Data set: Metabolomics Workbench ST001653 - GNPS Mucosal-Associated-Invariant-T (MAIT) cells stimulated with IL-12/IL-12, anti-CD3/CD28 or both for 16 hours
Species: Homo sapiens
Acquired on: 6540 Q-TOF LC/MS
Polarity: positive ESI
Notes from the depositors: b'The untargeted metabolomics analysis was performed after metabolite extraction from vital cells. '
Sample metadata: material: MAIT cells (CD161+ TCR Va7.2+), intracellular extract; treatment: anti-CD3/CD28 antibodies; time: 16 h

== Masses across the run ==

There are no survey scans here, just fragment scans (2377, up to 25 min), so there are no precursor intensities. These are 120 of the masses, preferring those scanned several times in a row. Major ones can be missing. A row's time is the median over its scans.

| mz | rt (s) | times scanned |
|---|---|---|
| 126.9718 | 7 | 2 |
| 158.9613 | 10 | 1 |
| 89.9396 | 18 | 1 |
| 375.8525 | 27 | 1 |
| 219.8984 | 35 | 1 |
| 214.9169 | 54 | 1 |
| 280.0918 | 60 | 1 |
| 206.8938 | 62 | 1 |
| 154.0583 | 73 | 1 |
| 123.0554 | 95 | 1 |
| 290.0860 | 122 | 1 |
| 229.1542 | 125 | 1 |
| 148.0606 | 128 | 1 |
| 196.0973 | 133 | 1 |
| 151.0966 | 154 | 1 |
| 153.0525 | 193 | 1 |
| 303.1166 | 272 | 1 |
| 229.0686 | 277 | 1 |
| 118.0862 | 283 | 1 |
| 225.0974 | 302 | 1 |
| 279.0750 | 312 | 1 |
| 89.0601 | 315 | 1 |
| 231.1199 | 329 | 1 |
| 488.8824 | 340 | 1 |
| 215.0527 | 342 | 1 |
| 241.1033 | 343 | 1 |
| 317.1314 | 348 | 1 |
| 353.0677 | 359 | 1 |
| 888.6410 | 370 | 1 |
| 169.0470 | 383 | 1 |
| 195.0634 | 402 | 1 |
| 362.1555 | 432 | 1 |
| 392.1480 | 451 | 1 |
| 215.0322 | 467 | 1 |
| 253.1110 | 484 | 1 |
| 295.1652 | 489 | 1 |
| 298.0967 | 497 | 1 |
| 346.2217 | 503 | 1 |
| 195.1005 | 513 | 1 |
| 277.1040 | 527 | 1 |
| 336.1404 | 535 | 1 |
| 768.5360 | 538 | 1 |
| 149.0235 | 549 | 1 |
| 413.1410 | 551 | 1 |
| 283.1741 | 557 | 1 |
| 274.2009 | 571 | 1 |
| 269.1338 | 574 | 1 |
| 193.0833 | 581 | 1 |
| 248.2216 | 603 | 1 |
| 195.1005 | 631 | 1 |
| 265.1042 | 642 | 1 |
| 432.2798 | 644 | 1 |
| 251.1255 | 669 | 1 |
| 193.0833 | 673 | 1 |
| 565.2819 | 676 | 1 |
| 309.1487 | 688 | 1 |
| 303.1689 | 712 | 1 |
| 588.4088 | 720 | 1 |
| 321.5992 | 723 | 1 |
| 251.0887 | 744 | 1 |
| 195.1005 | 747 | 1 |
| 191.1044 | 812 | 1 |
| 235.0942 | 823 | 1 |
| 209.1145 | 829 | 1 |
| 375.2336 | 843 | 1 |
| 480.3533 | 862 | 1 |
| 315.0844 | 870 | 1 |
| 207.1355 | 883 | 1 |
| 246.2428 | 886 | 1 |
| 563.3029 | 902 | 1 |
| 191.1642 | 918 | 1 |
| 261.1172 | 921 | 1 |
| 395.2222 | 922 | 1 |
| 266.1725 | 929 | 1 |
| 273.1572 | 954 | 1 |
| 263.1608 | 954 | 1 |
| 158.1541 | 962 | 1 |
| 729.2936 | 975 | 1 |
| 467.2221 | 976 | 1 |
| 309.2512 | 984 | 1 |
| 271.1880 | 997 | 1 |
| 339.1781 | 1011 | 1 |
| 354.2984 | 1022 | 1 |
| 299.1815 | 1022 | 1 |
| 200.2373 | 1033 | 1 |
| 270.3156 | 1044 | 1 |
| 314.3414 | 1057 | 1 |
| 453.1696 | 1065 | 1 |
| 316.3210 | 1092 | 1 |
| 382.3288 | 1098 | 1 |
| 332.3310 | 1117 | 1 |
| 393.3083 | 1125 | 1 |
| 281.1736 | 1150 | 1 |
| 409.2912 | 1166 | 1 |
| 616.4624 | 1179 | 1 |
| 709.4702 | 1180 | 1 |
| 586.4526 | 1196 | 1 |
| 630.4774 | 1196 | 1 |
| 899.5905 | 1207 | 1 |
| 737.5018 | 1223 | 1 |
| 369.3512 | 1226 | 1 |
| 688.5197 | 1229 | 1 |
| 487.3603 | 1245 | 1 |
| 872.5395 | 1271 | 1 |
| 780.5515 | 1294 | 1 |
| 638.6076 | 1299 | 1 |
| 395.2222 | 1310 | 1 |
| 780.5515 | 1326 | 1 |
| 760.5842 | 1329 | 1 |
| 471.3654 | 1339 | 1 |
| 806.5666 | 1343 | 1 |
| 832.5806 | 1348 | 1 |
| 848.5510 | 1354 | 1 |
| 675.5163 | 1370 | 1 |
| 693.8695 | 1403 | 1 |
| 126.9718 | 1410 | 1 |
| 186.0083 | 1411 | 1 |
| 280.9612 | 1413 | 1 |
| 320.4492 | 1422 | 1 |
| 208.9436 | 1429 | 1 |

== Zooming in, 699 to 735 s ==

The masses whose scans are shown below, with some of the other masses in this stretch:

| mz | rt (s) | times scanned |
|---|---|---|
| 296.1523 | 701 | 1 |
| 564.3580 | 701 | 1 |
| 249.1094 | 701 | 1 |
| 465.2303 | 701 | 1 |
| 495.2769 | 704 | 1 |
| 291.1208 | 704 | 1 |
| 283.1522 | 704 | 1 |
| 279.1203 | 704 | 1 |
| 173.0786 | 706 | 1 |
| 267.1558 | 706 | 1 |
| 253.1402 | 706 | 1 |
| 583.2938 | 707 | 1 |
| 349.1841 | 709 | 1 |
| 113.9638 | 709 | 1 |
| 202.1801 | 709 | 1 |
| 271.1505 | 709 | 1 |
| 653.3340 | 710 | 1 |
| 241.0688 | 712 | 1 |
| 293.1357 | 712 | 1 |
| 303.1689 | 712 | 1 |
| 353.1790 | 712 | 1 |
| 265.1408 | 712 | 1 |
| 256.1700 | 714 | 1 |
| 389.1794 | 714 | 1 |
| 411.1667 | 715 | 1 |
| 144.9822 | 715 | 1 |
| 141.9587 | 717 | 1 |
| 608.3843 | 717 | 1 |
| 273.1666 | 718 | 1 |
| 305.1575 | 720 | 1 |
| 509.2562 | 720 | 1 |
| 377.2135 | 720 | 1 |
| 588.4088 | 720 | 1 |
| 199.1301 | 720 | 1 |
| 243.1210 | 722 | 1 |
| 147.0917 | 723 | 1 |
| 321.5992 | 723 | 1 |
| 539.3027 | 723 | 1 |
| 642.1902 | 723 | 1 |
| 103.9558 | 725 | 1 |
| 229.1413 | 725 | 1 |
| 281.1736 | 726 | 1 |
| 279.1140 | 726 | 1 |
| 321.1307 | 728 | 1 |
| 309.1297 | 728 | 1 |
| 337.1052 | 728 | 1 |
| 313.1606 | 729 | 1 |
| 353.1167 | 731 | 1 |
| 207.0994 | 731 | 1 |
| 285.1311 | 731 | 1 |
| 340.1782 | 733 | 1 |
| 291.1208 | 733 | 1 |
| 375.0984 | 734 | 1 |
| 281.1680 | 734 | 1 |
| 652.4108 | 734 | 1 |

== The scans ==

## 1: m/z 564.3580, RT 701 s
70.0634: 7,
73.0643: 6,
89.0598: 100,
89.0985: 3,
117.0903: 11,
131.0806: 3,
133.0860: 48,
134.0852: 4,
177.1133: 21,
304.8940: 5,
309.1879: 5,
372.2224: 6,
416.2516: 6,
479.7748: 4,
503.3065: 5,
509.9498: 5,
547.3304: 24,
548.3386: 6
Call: [M+NH4]+ of C24H50O13: dodecaethylene glycol, OCCOCCOCCOCCOCCOCCOCCOCCOCCOCCOCCOCCO. Estimated probability 0.92. Likely class: Organooxygen compounds.
Ranked candidates for C24H50O13 [M+NH4]+: dodecaethylene glycol, OCCOCCOCCOCCOCCOCCOCCOCCOCCOCCOCCOCCO: 92%; other: 8%

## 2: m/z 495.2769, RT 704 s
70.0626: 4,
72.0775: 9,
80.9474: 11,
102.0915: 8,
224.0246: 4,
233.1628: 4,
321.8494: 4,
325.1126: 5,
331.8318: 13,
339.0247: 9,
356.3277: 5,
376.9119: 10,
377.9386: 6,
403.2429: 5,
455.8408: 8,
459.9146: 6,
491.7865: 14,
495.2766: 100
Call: Best ion formula, uncertain: C21H44NaO11+. Another ion of the same compound would help confirm this.

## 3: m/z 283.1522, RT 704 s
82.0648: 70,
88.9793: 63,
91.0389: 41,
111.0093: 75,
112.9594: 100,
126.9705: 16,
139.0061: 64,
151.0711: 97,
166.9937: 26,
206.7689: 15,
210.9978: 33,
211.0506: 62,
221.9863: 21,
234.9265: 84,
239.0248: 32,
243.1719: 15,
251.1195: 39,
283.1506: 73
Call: By mass alone: 91.0389 C3H7O3+, 82.0648 C5H8N+.

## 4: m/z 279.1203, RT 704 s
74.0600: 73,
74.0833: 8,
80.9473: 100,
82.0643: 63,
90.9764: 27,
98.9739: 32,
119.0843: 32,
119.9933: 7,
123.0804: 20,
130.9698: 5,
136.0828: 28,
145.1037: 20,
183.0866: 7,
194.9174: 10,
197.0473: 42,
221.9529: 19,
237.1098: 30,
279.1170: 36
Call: Neutral losses: C2H2O to 237.1098. By mass alone: 82.0643 C5H8N+, 74.0600 C3H8NO+.

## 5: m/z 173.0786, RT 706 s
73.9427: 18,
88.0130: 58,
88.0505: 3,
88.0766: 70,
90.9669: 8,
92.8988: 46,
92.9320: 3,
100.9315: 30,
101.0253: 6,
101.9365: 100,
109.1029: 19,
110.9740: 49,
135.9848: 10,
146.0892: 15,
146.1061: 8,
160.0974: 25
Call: Unassigned.

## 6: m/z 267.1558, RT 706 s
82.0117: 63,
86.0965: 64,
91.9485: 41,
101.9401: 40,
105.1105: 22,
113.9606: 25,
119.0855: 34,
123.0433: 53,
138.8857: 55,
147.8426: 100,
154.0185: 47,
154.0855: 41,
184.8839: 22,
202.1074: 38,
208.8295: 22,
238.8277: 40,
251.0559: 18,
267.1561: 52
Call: By mass alone: 86.0965 C5H12N+.

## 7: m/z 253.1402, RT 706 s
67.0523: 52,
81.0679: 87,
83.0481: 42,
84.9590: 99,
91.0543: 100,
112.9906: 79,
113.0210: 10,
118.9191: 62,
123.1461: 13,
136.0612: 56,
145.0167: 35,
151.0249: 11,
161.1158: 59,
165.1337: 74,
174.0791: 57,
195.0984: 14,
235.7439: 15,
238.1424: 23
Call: Tentatively Dodecanedioic acid, O=C(O)CCCCCCCCCCC(=O)O or a related isomer (C12H22O4, [M+Na]+). Some main peaks are unassigned, so the spectrum may be mixed.

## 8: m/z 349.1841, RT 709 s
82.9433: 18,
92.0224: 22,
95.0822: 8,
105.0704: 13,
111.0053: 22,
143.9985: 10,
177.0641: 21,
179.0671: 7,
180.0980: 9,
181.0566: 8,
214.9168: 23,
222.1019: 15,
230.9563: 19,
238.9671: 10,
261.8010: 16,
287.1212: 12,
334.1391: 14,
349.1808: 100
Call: By mass alone: 105.0704 C8H9+.

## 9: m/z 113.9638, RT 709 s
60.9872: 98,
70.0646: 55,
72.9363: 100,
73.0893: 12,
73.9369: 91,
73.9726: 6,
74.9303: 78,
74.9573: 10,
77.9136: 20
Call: Reads as inorganic or metal-containing ion. Estimated probability 0.80.

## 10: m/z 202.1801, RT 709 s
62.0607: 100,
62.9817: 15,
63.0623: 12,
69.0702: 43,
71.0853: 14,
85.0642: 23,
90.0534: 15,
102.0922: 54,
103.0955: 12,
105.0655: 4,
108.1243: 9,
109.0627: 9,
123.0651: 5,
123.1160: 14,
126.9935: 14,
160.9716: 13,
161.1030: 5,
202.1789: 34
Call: Ion C11H24NO2+, likely [M+H]+ of C11H23NO2; structure open. Estimated probability 0.72.
Ranked candidates for C11H23NO2 [M+H]+: 4-Hydroxy-1-(2-hydroxyethyl)-2,2,6,6-tetramethylpiperidine, CC1(C)CC(O)CC(C)(C)N1CCO: 18%; N-(2-hydroxyethyl)nonanamide, CCCCCCCCC(=O)NCCO: 3%; other: 79%

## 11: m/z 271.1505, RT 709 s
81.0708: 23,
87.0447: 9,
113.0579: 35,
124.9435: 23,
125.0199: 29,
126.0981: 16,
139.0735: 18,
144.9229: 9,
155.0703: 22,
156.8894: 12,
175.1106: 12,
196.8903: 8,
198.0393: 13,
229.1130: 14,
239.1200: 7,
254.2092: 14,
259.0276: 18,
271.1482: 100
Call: By mass alone: 87.0447 C4H7O2+.

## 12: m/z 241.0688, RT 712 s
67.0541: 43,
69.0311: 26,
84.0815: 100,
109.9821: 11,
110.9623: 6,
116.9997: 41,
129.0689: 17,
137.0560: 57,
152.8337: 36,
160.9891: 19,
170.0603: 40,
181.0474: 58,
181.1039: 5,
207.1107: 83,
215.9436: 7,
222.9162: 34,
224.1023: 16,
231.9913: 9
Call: Neutral losses: C2H4O2 to 181.0474. By mass alone: 129.0689 C10H9+, 67.0541 C5H7+.

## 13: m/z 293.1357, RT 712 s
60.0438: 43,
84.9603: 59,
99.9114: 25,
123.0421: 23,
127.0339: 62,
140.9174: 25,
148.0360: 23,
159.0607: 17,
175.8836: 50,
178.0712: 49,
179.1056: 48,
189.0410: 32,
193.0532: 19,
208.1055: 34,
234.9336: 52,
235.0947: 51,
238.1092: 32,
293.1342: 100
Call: By mass alone: 60.0438 C2H6NO+.

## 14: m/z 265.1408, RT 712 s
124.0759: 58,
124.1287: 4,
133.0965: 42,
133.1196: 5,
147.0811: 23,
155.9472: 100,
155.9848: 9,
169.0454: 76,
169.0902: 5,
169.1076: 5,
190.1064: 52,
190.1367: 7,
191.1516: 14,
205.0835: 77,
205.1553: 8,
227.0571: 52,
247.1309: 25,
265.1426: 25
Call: Neutral losses: H2O to 247.1309. By mass alone: 133.0965 C5H13N2O2+.

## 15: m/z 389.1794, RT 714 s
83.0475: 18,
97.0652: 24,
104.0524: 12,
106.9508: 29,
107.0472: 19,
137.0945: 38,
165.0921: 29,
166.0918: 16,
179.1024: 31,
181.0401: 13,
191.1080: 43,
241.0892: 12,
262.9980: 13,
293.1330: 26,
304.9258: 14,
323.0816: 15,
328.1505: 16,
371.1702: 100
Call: Neutral losses: H2O to 371.1702. By mass alone: 97.0652 C6H9O+.

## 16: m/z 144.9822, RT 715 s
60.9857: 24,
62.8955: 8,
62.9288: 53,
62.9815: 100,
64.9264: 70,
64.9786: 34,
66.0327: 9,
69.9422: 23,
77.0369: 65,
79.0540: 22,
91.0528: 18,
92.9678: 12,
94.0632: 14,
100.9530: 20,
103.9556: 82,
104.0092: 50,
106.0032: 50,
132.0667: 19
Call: Reads as inorganic or metal-containing ion. A better scan would help confirm this. Estimated probability 0.78.

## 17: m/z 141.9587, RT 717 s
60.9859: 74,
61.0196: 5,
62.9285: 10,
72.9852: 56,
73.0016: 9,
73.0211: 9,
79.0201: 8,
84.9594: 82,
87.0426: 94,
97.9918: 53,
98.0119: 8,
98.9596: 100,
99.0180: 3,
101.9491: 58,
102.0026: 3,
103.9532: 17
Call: Reads as inorganic or metal-containing ion. A better scan would help confirm this. Estimated probability 0.77.

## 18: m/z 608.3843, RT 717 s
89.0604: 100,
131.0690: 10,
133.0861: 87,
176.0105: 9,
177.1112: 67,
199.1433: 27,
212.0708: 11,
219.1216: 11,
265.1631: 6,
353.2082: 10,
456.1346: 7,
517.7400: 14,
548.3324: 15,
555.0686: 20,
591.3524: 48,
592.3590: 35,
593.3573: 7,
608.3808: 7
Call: [M+NH4]+ of C26H54O14, probably HO-PEG13-OH, OCCOCCOCCOCCOCCOCCOCCOCCOCCOCCOCCOCCOCCO. Estimated probability 0.83. Likely class: Organooxygen compounds.
Ranked candidates for C26H54O14 [M+NH4]+: HO-PEG13-OH, OCCOCCOCCOCCOCCOCCOCCOCCOCCOCCOCCOCCOCCO: 83%; other: 17%

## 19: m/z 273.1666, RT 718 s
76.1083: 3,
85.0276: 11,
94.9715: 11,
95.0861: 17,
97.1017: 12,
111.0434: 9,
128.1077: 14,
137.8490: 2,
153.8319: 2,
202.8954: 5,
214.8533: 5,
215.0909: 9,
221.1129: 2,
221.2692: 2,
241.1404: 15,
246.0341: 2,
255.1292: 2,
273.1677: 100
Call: Neutral losses: CH4O to 241.1404. By mass alone: 97.1017 C7H13+, 95.0861 C7H11+.

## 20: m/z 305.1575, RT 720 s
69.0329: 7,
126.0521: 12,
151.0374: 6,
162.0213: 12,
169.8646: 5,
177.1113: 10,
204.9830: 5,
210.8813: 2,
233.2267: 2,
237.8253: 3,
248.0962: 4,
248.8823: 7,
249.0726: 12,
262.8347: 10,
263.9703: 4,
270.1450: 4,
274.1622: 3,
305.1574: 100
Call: Best ion formula, uncertain: C12H26NaO7+. A better scan would help confirm this.

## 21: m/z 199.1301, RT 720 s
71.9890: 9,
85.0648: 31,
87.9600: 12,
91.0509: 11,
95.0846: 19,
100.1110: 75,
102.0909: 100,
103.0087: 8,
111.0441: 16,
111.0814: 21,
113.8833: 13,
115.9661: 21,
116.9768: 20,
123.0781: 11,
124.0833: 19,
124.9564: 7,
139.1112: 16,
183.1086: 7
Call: By mass alone: 95.0846 C7H11+.

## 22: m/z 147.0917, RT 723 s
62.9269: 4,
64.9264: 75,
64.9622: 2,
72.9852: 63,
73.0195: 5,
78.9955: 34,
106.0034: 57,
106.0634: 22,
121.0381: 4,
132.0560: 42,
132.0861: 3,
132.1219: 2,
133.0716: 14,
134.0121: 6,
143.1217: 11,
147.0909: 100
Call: Best ion formula, uncertain: C9H11N2+. A better scan would help confirm this. Some main peaks are unassigned, so the spectrum may be mixed.

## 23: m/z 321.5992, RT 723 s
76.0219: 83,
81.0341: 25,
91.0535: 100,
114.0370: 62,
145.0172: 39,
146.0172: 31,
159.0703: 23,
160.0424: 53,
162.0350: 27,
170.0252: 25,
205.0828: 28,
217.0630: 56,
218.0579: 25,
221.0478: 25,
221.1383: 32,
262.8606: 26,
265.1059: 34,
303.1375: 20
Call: By mass alone: 91.0535 C7H7+, 81.0341 C5H5O+.

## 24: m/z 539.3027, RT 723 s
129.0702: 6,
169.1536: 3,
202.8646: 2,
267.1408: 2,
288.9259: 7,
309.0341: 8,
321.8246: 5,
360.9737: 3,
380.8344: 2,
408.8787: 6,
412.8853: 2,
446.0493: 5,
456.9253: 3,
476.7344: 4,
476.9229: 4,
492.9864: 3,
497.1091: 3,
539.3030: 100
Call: Composition C23H48NaO12+; not identified further. Another ion of the same compound would help confirm this.

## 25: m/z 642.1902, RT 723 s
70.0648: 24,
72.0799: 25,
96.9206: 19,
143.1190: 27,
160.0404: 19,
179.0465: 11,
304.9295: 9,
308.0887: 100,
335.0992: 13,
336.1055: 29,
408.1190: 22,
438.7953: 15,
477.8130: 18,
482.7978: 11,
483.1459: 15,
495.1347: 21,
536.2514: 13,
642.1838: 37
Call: By mass alone: 72.0799 C4H10N+, 70.0648 C4H8N+.

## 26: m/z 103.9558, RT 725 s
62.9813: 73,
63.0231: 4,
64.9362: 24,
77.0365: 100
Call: Reads as inorganic or metal-containing ion. A better scan would help confirm this. Estimated probability 0.77.

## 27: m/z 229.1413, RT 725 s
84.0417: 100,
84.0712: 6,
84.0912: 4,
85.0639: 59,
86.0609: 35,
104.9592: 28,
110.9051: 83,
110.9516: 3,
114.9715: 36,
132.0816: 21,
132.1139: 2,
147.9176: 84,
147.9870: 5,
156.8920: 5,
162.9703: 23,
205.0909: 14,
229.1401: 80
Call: By mass alone: 132.0816 C9H10N+.

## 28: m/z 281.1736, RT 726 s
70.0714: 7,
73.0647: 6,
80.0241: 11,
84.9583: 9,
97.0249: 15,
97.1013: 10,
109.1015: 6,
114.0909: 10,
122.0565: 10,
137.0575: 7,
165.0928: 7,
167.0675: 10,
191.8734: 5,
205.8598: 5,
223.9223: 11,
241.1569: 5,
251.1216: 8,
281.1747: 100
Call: By mass alone: 109.1015 C8H13+, 97.1013 C7H13+, 80.0241 C3H2N3+.

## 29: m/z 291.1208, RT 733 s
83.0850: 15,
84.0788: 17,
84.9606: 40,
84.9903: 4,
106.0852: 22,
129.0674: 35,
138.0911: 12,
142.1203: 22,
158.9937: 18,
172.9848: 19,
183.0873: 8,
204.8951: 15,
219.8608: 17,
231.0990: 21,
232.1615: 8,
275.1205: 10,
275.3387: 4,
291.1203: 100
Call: Neutral losses: C2H4O2 to 231.0990, C6H10O5 to 129.0674. By mass alone: 106.0852 C4H12NO2+, 83.0850 C6H11+.

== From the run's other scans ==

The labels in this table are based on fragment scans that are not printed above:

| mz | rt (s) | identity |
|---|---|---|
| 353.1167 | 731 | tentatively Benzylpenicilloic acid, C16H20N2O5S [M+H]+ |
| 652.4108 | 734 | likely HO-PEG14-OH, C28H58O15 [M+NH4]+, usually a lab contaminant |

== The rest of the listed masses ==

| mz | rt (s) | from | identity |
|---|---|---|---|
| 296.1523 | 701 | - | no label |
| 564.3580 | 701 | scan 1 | dodecaethylene glycol, C24H50O13 [M+NH4]+, usually a lab contaminant |
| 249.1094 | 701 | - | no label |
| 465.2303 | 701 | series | likely an ethoxylated polymer, one of a series with steps of C2H4O |
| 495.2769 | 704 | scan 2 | tentatively C21H44NaO11+, in a PEG-type series, so probably a contaminant |
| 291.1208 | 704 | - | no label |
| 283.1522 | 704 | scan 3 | no label |
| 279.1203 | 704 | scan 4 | no label |
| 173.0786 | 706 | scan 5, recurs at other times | no label (perhaps background, or a peak's tail) |
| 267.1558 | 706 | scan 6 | no label |
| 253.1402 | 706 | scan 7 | tentatively Dodecanedioic acid or an isomer, C12H22O4 [M+Na]+ (the spectrum may be mixed) |
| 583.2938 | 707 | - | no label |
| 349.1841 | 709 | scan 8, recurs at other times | no label (perhaps background, or a peak's tail) |
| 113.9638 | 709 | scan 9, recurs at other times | probably an inorganic or metal-containing ion (perhaps background, or a peak's tail) |
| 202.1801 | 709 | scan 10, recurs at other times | probably C11H23NO2 [M+H]+ (perhaps background, or a peak's tail) |
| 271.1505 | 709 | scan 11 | no label |
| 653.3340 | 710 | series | likely an ethoxylated polymer, one of a series with steps of C2H4O |
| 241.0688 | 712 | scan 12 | no label |
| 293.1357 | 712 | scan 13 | no label |
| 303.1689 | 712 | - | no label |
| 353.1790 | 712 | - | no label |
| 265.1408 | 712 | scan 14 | no label |
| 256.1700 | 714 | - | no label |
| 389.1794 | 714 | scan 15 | no label |
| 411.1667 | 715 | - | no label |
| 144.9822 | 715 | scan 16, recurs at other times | probably an inorganic or metal-containing ion (perhaps background, or a peak's tail) |
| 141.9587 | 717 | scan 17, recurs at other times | probably an inorganic or metal-containing ion (perhaps background, or a peak's tail) |
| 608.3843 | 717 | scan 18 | likely HO-PEG13-OH, C26H54O14 [M+NH4]+, usually a lab contaminant |
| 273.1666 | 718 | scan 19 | no label |
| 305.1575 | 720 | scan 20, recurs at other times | tentatively C12H26NaO7+ (perhaps background, or a peak's tail) |
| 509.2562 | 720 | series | likely an ethoxylated polymer, one of a series with steps of C2H4O |
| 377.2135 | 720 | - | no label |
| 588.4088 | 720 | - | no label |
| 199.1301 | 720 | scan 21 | no label |
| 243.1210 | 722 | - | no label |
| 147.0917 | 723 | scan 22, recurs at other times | tentatively C9H11N2+ (the spectrum may be mixed) (perhaps background, or a peak's tail) |
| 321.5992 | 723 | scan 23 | no label |
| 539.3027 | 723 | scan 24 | probably C23H48NaO12+, in a PEG-type series, so probably a contaminant |
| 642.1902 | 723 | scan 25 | no label |
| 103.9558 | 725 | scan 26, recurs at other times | probably an inorganic or metal-containing ion (perhaps background, or a peak's tail) |
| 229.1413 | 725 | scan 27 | no label |
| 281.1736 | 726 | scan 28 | no label |
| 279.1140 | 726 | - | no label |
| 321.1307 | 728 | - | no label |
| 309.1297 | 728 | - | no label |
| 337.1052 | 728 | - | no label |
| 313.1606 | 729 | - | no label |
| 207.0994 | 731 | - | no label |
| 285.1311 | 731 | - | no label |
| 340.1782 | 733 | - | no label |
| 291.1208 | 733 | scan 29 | no label |
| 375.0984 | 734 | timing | probably [M+Na]+ of the molecule that gives 353.1167 (tentatively Benzylpenicilloic acid) |
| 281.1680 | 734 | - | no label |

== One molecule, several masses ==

- At 731 s, 2 masses probably come from one molecule, tentatively Benzylpenicilloic acid (C16H20N2O5S): 353.1167 [M+H]+ and 375.0984 [M+Na]+.